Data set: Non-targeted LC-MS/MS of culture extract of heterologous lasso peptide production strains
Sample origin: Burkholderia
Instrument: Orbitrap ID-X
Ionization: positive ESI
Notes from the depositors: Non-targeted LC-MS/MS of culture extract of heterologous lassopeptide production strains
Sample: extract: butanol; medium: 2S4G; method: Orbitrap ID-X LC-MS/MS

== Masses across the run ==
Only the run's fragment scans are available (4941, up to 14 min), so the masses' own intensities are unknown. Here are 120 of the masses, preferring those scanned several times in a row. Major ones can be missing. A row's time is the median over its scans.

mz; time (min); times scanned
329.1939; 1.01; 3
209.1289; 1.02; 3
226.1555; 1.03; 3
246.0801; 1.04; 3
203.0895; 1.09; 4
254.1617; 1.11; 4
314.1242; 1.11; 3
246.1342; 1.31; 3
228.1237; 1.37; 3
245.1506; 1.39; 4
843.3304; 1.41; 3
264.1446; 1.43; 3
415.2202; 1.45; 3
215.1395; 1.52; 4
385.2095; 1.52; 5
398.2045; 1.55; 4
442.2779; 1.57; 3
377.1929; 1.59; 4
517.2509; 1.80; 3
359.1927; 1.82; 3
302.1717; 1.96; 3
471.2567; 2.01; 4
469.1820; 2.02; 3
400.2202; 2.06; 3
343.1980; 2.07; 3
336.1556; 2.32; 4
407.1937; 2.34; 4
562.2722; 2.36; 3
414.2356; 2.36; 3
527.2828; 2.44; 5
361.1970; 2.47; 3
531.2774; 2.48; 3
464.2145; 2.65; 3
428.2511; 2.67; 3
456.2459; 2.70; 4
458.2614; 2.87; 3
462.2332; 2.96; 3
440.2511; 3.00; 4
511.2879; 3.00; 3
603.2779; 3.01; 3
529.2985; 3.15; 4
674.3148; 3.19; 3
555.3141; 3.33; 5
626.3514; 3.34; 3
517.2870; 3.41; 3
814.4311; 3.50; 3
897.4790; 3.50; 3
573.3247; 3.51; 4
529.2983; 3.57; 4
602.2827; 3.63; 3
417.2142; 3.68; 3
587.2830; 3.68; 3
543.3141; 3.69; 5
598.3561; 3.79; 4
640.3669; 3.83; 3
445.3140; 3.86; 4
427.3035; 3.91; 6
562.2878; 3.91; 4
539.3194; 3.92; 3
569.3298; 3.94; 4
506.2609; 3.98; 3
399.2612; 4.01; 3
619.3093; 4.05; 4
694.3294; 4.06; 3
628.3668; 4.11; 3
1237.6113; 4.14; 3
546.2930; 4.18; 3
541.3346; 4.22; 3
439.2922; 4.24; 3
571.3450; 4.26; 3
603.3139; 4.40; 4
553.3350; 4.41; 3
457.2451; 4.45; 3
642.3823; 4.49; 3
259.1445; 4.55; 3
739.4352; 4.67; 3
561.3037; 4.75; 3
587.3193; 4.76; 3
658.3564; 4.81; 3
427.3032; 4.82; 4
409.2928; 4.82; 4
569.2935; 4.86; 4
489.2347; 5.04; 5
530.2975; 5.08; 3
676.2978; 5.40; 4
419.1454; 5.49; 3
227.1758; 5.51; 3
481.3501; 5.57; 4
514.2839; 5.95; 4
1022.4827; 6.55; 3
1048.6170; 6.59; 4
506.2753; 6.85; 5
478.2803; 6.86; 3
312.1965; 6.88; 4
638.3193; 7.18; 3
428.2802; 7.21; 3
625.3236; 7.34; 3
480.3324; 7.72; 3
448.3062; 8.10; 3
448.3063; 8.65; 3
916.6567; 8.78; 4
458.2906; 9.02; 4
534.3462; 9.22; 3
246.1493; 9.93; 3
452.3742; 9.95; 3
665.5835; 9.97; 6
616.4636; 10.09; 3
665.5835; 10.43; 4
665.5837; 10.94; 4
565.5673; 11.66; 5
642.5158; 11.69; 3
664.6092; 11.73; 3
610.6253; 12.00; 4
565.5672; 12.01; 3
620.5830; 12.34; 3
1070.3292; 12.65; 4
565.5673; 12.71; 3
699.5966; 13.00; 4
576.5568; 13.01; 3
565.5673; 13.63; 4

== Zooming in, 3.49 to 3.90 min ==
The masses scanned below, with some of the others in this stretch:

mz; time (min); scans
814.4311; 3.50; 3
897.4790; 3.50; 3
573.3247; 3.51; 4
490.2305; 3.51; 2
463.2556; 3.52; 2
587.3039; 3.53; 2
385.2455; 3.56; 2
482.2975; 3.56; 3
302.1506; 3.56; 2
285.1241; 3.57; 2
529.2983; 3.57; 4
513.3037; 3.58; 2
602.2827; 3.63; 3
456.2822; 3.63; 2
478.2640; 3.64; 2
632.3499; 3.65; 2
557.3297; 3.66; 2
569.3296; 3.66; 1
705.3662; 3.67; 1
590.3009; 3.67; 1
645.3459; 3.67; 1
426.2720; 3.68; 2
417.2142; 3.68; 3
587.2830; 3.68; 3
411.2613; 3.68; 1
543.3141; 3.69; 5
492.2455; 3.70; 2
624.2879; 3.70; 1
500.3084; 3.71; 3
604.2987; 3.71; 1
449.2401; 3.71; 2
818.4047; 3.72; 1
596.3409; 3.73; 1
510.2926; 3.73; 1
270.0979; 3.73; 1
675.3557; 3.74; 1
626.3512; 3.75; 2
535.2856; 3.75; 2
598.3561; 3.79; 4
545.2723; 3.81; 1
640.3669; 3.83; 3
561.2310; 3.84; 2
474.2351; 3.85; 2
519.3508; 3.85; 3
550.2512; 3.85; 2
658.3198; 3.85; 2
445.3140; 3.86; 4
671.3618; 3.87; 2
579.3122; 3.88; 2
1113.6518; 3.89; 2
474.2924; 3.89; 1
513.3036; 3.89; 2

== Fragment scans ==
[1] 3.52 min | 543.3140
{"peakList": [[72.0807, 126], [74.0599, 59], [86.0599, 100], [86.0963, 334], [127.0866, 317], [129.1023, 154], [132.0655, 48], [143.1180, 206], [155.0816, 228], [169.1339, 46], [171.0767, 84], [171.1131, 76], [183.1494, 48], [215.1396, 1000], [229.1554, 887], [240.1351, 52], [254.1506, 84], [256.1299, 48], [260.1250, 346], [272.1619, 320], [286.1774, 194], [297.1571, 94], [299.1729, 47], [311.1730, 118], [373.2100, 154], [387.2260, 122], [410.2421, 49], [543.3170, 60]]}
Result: Likely formula C24H42N6O8 ([M+H]+, ion C24H43N6O8+). Class: Carboxylic acids and derivatives. A better scan would help confirm this.
Fragment ions: 72.0807 C4H10N+; 74.0599 C3H8NO+; 86.0599 C4H8NO+; 86.0963 C5H12N+; 127.0866 C6H11N2O+; 129.1023 C6H13N2O+; 132.0655 C5H10NO3+; 143.1180 C7H15N2O+; 155.0816 C7H11N2O2+; 169.1339 C9H17N2O+; 171.0767 C7H11N2O3+; 171.1131 C8H15N2O2+; 183.1494 C10H19N2O+; 215.1396 C10H19N2O3+; 229.1554 C11H21N2O3+; 240.1351 C11H18N3O3+; 254.1506 C12H20N3O3+; 256.1299 C11H18N3O4+; 260.1250 C10H18N3O5+; 311.1730 C16H25NO5+•; 373.2100 C18H31NO7+•; 387.2260 C19H33NO7+•; 543.3170 precursor

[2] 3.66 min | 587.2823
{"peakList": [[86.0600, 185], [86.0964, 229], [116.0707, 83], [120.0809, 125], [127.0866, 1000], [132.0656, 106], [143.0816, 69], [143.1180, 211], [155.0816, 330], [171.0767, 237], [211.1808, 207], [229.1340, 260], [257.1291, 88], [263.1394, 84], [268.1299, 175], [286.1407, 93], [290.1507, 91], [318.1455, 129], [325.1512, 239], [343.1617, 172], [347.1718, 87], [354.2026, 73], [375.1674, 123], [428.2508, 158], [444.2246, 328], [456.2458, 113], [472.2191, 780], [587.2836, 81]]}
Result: Small ions: 171.0767 C7H11N2O3+, 155.0816 C7H11N2O2+, 143.1180 C7H15N2O+, 143.0816 C6H11N2O2+, 132.0656 C5H10NO3+, 127.0866 C6H11N2O+, 120.0809 C8H10N+, 116.0707 C5H10NO2+, 86.0964 C5H12N+, 86.0600 C4H8NO+. Formula candidates: C27H43N2O12+ 0.10. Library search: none.

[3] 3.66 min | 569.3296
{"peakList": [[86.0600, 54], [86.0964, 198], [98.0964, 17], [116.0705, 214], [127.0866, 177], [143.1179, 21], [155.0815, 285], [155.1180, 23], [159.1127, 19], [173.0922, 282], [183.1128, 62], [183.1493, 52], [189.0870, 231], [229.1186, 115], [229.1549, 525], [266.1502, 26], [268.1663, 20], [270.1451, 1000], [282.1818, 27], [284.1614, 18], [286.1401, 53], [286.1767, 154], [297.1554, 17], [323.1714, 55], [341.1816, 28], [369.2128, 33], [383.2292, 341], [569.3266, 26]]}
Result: Best ion formula, uncertain: C26H45N6O8+. A better scan would help confirm this.
Fragment ions: 86.0600 C4H8NO+; 86.0964 C5H12N+; 116.0705 C5H10NO2+; 127.0866 C6H11N2O+; 155.0815 C7H11N2O2+; 173.0922 C7H13N2O3+; 183.1128 C9H15N2O2+; 183.1493 C10H19N2O+; 189.0870 C7H13N2O4+; 229.1186 C10H17N2O4+; 229.1549 C11H21N2O3+; 270.1451 C12H20N3O4+; 286.1401 C12H20N3O5+; 286.1767 C13H24N3O4+; 383.2292 C18H31N4O5+; 569.3266 precursor

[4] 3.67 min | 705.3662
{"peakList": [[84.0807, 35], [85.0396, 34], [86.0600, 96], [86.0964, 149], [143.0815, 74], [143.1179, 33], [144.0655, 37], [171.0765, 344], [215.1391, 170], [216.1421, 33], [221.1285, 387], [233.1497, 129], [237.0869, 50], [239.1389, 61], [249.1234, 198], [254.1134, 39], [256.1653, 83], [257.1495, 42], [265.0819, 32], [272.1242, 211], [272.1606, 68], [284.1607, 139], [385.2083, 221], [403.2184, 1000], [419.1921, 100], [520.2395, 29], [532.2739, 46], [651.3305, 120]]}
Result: Small ions: 171.0765 C7H11N2O3+, 143.0815 C6H11N2O2+, 86.0964 C5H12N+, 86.0600 C4H8NO+. No confident formula. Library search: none.

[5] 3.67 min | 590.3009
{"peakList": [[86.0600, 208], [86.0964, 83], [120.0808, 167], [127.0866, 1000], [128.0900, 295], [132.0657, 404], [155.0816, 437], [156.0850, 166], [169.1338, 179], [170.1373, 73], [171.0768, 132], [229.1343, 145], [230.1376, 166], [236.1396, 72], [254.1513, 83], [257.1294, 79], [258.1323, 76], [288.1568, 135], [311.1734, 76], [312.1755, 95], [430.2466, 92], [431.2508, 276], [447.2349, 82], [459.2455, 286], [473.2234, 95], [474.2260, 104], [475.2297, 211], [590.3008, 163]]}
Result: Small ions: 171.0768 C7H11N2O3+, 169.1338 C9H17N2O+, 155.0816 C7H11N2O2+, 132.0657 C5H10NO3+, 127.0866 C6H11N2O+, 120.0808 C8H10N+, 86.0964 C5H12N+, 86.0600 C4H8NO+. No confident formula. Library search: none.

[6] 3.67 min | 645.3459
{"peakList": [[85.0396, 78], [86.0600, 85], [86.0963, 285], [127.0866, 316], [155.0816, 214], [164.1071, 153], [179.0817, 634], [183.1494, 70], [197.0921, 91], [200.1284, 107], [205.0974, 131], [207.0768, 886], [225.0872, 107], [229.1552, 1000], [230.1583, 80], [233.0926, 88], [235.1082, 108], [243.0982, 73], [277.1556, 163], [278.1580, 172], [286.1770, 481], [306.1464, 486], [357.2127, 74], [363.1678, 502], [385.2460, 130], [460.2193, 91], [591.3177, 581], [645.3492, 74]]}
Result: Small ions: 164.1071 C10H14NO+, 155.0816 C7H11N2O2+, 127.0866 C6H11N2O+, 86.0963 C5H12N+, 86.0600 C4H8NO+, 85.0396 C3H5N2O+. No confident formula. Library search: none.

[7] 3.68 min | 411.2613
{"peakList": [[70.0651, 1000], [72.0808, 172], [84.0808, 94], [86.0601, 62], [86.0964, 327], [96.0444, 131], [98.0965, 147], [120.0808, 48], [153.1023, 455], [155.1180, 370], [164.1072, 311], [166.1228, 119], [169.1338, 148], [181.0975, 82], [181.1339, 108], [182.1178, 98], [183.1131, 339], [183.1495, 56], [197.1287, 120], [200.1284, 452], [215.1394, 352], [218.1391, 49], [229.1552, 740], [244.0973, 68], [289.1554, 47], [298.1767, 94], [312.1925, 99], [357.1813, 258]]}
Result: Likely formula C20H34N4O5 ([M+H]+, ion C20H35N4O5+). A better scan would help confirm this.
Fragment ions: 70.0651 C4H8N+; 72.0808 C4H10N+; 84.0808 C5H10N+; 86.0601 C4H8NO+; 86.0964 C5H12N+; 96.0444 C5H6NO+; 98.0965 C6H12N+; 120.0808 C8H10N+; 153.1023 C8H13N2O+; 155.1180 C8H15N2O+; 164.1072 C10H14NO+; 166.1228 C10H16NO+; 169.1338 C9H17N2O+; 181.0975 C9H13N2O2+; 181.1339 C10H17N2O+; 182.1178 C10H16NO2+; 183.1131 C9H15N2O2+; 183.1495 C10H19N2O+; 197.1287 C10H17N2O2+; 200.1284 C10H18NO3+; 215.1394 C10H19N2O3+; 218.1391 C10H20NO4+; 229.1552 C11H21N2O3+; 298.1767 C14H24N3O4+; 312.1925 C15H26N3O4+ (loss of C5H9NO)

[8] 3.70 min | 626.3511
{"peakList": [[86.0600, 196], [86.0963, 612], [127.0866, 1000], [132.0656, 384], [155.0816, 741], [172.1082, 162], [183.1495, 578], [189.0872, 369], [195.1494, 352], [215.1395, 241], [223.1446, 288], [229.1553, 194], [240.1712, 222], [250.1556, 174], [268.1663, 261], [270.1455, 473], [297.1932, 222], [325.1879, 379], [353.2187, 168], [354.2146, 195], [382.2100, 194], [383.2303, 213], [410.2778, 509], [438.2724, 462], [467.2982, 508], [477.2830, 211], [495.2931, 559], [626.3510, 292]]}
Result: Likely formula C28H47N7O9 ([M+H]+, ion C28H48N7O9+). Class: Polypeptides.
Fragment ions: 86.0600 C4H8NO+; 86.0963 C5H12N+; 127.0866 C6H11N2O+; 132.0656 C5H10NO3+; 155.0816 C7H11N2O2+; 172.1082 C7H14N3O2+; 183.1495 C10H19N2O+; 189.0872 C7H13N2O4+; 195.1494 C11H19N2O+; 215.1395 C10H19N2O3+; 223.1446 C12H19N2O2+; 229.1553 C11H21N2O3+; 240.1712 C12H22N3O2+; 250.1556 C13H20N3O2+; 268.1663 C13H22N3O3+; 297.1932 C14H25N4O3+; 325.1879 C15H25N4O4+; 353.2187 C17H29N4O4+; 354.2146 C16H28N5O4+; 438.2724 C21H36N5O5+; 477.2830 C23H37N6O5+; 495.2931 C23H39N6O6+; 626.3510 precursor

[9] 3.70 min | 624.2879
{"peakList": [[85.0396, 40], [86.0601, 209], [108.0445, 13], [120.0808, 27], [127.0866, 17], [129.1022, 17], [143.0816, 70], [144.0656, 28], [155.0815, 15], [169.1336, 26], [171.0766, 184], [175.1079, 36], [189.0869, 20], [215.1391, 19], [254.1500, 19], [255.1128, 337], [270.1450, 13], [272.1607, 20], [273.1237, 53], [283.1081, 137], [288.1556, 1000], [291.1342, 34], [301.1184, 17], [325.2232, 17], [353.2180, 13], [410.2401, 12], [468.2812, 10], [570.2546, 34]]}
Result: Small ions: 171.0766 C7H11N2O3+, 143.0816 C6H11N2O2+, 86.0601 C4H8NO+. Formula candidates: C28H42N5O11+ 0.15. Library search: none.

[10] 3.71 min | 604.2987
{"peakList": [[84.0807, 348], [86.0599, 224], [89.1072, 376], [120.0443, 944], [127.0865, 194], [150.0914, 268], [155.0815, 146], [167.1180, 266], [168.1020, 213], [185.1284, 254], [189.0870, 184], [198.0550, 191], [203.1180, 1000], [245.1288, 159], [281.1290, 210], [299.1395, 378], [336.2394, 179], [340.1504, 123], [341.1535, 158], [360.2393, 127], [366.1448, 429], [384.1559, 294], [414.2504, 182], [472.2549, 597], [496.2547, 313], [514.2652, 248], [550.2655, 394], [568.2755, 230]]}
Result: Precursor loses 3 H2O to 550.2655, C5H8O4 to 472.2549. Small ions: 167.1180 C9H15N2O+, 155.0815 C7H11N2O2+, 150.0914 C9H12NO+, 127.0865 C6H11N2O+, 89.1072 C4H13N2+, 86.0599 C4H8NO+, 84.0807 C5H10N+. Formula candidates: C29H42N5O9+ 0.24. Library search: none.

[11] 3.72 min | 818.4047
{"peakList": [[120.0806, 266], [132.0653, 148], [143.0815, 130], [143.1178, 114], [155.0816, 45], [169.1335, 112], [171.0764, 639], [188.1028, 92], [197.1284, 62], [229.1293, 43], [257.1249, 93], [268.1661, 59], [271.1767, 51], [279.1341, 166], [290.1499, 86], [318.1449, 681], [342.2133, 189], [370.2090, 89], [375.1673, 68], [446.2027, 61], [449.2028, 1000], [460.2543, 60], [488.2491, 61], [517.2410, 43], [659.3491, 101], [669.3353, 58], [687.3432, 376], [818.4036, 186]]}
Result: Small ions: 171.0764 C7H11N2O3+, 169.1335 C9H17N2O+, 143.1178 C7H15N2O+, 143.0815 C6H11N2O2+, 132.0653 C5H10NO3+, 120.0806 C8H10N+. No confident formula. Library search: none.

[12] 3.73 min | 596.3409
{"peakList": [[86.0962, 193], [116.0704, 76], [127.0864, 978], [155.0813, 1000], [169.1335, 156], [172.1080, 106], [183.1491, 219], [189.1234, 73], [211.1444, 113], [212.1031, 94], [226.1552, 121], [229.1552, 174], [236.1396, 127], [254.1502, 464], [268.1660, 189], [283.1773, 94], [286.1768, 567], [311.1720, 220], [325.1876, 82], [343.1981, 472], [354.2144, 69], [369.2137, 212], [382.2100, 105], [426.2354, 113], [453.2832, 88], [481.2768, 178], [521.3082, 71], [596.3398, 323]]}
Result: Likely formula C27H45N7O8 ([M+H]+, ion C27H46N7O8+). Class: Polypeptides.
Fragment ions: 86.0962 C5H12N+; 116.0704 C5H10NO2+; 127.0864 C6H11N2O+; 155.0813 C7H11N2O2+; 169.1335 C9H17N2O+; 172.1080 C7H14N3O2+; 183.1491 C10H19N2O+; 189.1234 C8H17N2O3+; 211.1444 C11H19N2O2+; 212.1031 C9H14N3O3+; 226.1552 C11H20N3O2+; 229.1552 C11H21N2O3+; 236.1396 C12H18N3O2+; 254.1502 C12H20N3O3+; 268.1660 C13H22N3O3+; 283.1773 C13H23N4O3+; 311.1720 C14H23N4O4+; 325.1876 C15H25N4O4+; 343.1981 C15H27N4O5+; 354.2144 C16H28N5O4+; 369.2137 C17H29N4O5+; 426.2354 C19H32N5O6+; 453.2832 C21H37N6O5+; 481.2768 C22H37N6O6+; 521.3082 C25H41N6O6+ (loss of C2H5NO2); 596.3398 precursor

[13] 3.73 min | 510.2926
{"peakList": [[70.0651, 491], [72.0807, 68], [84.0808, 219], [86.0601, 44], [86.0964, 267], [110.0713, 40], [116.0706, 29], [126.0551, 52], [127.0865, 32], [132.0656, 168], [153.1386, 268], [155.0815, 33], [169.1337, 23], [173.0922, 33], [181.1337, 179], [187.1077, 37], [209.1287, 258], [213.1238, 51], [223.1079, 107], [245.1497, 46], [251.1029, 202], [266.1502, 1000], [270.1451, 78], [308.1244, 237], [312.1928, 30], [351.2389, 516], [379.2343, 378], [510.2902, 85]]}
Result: Best ion formula, uncertain: C24H40N5O7+.
Fragment ions: 70.0651 C4H8N+; 72.0807 C4H10N+; 84.0808 C5H10N+; 86.0601 C4H8NO+; 86.0964 C5H12N+; 110.0713 C5H8N3+; 126.0551 C6H8NO2+; 132.0656 C5H10NO3+; 153.1386 C9H17N2+; 181.1337 C10H17N2O+; 209.1287 C11H17N2O2+; 213.1238 C10H17N2O3+; 223.1079 C11H15N2O3+; 245.1497 C11H21N2O4+; 251.1029 C12H15N2O4+; 266.1502 C13H20N3O3+; 270.1451 C12H20N3O4+; 308.1244 C14H18N3O5+; 379.2343 C19H31N4O4+; 510.2902 precursor

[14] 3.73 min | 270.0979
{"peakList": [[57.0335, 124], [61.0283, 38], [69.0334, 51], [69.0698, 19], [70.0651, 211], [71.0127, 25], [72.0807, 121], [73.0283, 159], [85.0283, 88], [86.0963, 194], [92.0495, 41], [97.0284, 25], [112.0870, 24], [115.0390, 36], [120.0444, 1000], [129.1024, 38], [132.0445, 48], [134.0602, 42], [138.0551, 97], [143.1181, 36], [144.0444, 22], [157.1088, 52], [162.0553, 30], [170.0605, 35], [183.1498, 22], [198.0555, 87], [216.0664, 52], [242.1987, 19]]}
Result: Likely formula C12H15NO6 ([M+H]+, ion C12H16NO6+).
Fragment ions: 57.0335 C3H5O+; 69.0334 C4H5O+; 70.0651 C4H8N+; 72.0807 C4H10N+; 73.0283 C3H5O2+; 85.0283 C4H5O2+; 86.0963 C5H12N+; 92.0495 C6H6N+; 120.0444 C7H6NO+; 132.0445 C8H6NO+; 134.0602 C8H8NO+; 138.0551 C7H8NO2+; 198.0555 C12H8NO2+; 216.0664 C12H10NO3+ (loss of 3 H2O)
Chance of each structure for C12H15NO6 [M+H]+: Benaxibine, O=C(O)c1ccc(NC2OCC(O)C(O)C2O)cc1 43%; Nc1ccccc1C(=O)OC1OC(CO)C(O)C1O 8%; O=C(O)c1cccc(NC2OCC(O)C(O)C2O)c1 5%; 2-[(3,4,5-trihydroxyoxan-2-yl)amino]benzoic acid, O=C(O)c1ccccc1NC1OCC(O)C(O)C1O 5%; none of these 39%

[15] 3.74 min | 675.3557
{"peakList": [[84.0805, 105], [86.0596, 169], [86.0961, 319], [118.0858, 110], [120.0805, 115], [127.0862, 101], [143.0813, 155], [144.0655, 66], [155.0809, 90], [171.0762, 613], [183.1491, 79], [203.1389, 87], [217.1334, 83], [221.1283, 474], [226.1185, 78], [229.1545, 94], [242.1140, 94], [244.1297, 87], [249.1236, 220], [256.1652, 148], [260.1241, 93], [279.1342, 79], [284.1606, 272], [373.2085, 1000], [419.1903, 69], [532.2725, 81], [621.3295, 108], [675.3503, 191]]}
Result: Small ions: 171.0762 C7H11N2O3+, 144.0655 C6H10NO3+, 143.0813 C6H11N2O2+, 120.0805 C8H10N+, 118.0858 C5H12NO2+, 86.0961 C5H12N+, 86.0596 C4H8NO+, 84.0805 C5H10N+. No confident formula. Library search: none.

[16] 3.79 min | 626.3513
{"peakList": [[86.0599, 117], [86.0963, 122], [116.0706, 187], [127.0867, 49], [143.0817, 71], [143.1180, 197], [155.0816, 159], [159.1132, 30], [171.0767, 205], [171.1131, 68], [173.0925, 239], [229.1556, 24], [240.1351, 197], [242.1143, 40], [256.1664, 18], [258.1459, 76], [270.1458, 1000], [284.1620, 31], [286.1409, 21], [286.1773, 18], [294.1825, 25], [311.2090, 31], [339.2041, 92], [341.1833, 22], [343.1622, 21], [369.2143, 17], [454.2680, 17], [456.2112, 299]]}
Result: Likely formula C28H47N7O9 ([M+H]+, ion C28H48N7O9+). Class: Polypeptides.
Fragment ions: 86.0599 C4H8NO+; 86.0963 C5H12N+; 116.0706 C5H10NO2+; 127.0867 C6H11N2O+; 143.0817 C6H11N2O2+; 143.1180 C7H15N2O+; 155.0816 C7H11N2O2+; 171.0767 C7H11N2O3+; 171.1131 C8H15N2O2+; 173.0925 C7H13N2O3+; 240.1351 C11H18N3O3+; 456.2112 C21H32N2O9+•

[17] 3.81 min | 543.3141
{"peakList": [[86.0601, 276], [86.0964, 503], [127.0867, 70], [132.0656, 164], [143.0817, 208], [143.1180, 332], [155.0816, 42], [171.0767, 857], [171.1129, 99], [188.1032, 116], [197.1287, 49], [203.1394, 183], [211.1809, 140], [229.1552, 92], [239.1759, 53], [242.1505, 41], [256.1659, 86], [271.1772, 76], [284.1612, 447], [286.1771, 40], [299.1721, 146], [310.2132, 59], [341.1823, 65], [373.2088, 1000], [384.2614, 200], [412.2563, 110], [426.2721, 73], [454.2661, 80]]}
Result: Likely formula C24H42N6O8 ([M+H]+, ion C24H43N6O8+). Class: Carboxylic acids and derivatives.
Fragment ions: 86.0601 C4H8NO+; 86.0964 C5H12N+; 127.0867 C6H11N2O+; 132.0656 C5H10NO3+; 143.0817 C6H11N2O2+; 143.1180 C7H15N2O+; 155.0816 C7H11N2O2+; 171.0767 C7H11N2O3+; 171.1129 C8H15N2O2+; 188.1032 C7H14N3O3+; 197.1287 C10H17N2O2+; 203.1394 C9H19N2O3+; 211.1809 C12H23N2O+; 229.1552 C11H21N2O3+; 239.1759 C13H23N2O2+; 242.1505 C11H20N3O3+; 256.1659 C12H22N3O3+; 271.1772 C12H23N4O3+; 284.1612 C13H22N3O4+; 299.1721 C13H23N4O4+; 310.2132 C16H28N3O3+; 341.1823 C15H25N4O5+; 373.2088 C16H29N4O6+; 384.2614 C18H34N5O4+; 412.2563 C19H34N5O5+; 426.2721 C20H36N5O5+; 454.2661 C21H36N5O6+ (loss of C3H7NO2)

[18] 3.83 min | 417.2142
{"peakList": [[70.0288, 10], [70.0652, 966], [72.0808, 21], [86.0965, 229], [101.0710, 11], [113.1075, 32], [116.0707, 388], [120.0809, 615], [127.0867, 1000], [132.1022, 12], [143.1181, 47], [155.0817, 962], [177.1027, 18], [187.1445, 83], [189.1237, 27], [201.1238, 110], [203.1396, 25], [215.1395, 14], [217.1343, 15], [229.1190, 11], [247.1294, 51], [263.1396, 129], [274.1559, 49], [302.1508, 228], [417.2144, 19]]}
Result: Likely formula C21H28N4O5 ([M+H]+, ion C21H29N4O5+). Class: Polypeptides.
Fragment ions: 70.0652 C4H8N+; 86.0965 C5H12N+; 116.0707 C5H10NO2+; 120.0809 C8H10N+; 127.0867 C6H11N2O+; 143.1181 C7H15N2O+; 155.0817 C7H11N2O2+; 187.1445 C9H19N2O2+; 201.1238 C9H17N2O3+; 247.1294 C10H19N2O5+; 263.1396 C14H19N2O3+; 274.1559 C15H20N3O2+; 302.1508 C16H20N3O3+; 417.2144 precursor
Chance of each structure for C21H28N4O5 [M+H]+: NCC(=O)N1CCCC1C(=O)NC(Cc1ccccc1)C(=O)N1CCCC1C(=O)O (in silico) 21%; none of these 79%

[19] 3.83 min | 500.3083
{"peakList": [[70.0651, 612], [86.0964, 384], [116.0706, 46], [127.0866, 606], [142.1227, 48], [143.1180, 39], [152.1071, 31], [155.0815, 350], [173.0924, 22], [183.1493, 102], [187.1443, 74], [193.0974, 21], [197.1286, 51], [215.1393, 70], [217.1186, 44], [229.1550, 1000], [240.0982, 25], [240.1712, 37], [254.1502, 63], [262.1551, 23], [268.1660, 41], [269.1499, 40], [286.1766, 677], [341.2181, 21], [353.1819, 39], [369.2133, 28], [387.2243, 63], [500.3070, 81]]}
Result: Likely formula C23H41N5O7 ([M+H]+, ion C23H42N5O7+). Class: Polypeptides.
Fragment ions: 70.0651 C4H8N+; 86.0964 C5H12N+; 116.0706 C5H10NO2+; 127.0866 C6H11N2O+; 142.1227 C8H16NO+; 155.0815 C7H11N2O2+; 183.1493 C10H19N2O+; 187.1443 C9H19N2O2+; 197.1286 C10H17N2O2+; 215.1393 C10H19N2O3+; 217.1186 C9H17N2O4+; 229.1550 C11H21N2O3+; 254.1502 C12H20N3O3+; 268.1660 C13H22N3O3+; 286.1766 C13H24N3O4+; 387.2243 C17H31N4O6+; 500.3070 precursor

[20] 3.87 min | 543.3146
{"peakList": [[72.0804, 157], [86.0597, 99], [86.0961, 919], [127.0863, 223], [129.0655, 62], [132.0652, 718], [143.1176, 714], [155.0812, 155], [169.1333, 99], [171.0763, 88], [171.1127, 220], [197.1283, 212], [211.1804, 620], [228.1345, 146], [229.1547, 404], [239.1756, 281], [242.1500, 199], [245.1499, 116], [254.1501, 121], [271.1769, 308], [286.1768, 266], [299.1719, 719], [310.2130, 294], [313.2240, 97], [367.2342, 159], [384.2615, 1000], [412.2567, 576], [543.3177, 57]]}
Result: Likely formula C24H42N6O8 ([M+H]+, ion C24H43N6O8+). Class: Carboxylic acids and derivatives. A better scan would help confirm this.
Fragment ions: 72.0804 C4H10N+; 86.0597 C4H8NO+; 86.0961 C5H12N+; 127.0863 C6H11N2O+; 129.0655 C5H9N2O2+; 132.0652 C5H10NO3+; 143.1176 C7H15N2O+; 155.0812 C7H11N2O2+; 169.1333 C9H17N2O+; 171.0763 C7H11N2O3+; 171.1127 C8H15N2O2+; 197.1283 C10H17N2O2+; 211.1804 C12H23N2O+; 228.1345 C10H18N3O3+; 229.1547 C11H21N2O3+; 239.1756 C13H23N2O2+; 242.1500 C11H20N3O3+; 245.1499 C11H21N2O4+; 254.1501 C12H20N3O3+; 271.1769 C12H23N4O3+; 286.1768 C13H24N3O4+; 299.1719 C13H23N4O4+; 310.2130 C16H28N3O3+; 313.2240 C15H29N4O3+; 384.2615 C18H34N5O4+; 412.2567 C19H34N5O5+; 543.3177 precursor

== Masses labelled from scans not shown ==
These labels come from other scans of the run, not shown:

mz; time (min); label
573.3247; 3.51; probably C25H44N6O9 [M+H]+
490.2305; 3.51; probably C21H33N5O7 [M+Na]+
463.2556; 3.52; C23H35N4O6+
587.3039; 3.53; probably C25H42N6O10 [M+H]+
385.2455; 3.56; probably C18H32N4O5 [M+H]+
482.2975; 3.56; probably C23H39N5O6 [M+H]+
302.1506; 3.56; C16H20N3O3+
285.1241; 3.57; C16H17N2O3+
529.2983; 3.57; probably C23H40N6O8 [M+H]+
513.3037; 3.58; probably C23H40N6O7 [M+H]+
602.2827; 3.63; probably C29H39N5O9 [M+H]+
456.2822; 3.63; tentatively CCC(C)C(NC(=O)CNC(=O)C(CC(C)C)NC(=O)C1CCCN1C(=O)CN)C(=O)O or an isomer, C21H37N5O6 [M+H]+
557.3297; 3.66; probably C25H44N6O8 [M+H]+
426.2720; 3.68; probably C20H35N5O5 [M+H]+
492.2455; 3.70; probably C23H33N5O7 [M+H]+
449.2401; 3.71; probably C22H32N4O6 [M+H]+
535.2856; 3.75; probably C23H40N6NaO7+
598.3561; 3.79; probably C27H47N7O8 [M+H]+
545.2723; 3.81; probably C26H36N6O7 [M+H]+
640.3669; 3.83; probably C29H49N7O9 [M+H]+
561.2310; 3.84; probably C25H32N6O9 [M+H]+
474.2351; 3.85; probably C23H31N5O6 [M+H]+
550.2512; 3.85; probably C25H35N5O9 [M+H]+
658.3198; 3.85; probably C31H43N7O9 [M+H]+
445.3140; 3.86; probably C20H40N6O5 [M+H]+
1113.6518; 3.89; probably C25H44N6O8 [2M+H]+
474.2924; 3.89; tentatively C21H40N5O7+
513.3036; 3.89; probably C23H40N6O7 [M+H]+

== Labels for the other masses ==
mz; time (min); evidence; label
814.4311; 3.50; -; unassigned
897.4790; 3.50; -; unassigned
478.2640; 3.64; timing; probably [M+Na]+ of the molecule that gives 456.2822 (C21H37N5O6)
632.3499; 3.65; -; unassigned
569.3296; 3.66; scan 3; tentatively C26H45N6O8+
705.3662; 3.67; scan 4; unassigned
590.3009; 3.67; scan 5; unassigned
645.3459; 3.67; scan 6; unassigned
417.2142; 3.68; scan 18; probably C21H28N4O5 [M+H]+
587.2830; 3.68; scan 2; unassigned
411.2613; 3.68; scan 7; probably C20H34N4O5 [M+H]+
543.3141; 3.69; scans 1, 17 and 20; probably C24H42N6O8 [M+H]+
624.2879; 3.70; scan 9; unassigned
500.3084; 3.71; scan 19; probably C23H41N5O7 [M+H]+
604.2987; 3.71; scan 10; unassigned
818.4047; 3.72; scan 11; unassigned
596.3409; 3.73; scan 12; probably C27H45N7O8 [M+H]+
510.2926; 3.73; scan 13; tentatively C24H40N5O7+
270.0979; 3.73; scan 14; probably C12H15NO6 [M+H]+
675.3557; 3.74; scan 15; unassigned
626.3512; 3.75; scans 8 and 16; probably C28H47N7O9 [M+H]+
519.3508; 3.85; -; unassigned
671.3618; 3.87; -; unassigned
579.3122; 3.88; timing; probably [M+Na]+ of the molecule that gives 1113.6518 (C25H44N6O8)

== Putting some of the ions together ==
- At 3.63 min, 2 masses probably come from one molecule, tentatively CCC(C)C(NC(=O)CNC(=O)C(CC(C)C)NC(=O)C1CCCN1C(=O)CN)C(=O)O or an isomer (C21H37N5O6): 456.2822 [M+H]+ and 478.2640 [M+Na]+.
- At 3.89 min, 2 masses probably come from one molecule, C25H44N6O8: 1113.6518 [2M+H]+ and 579.3122 [M+Na]+.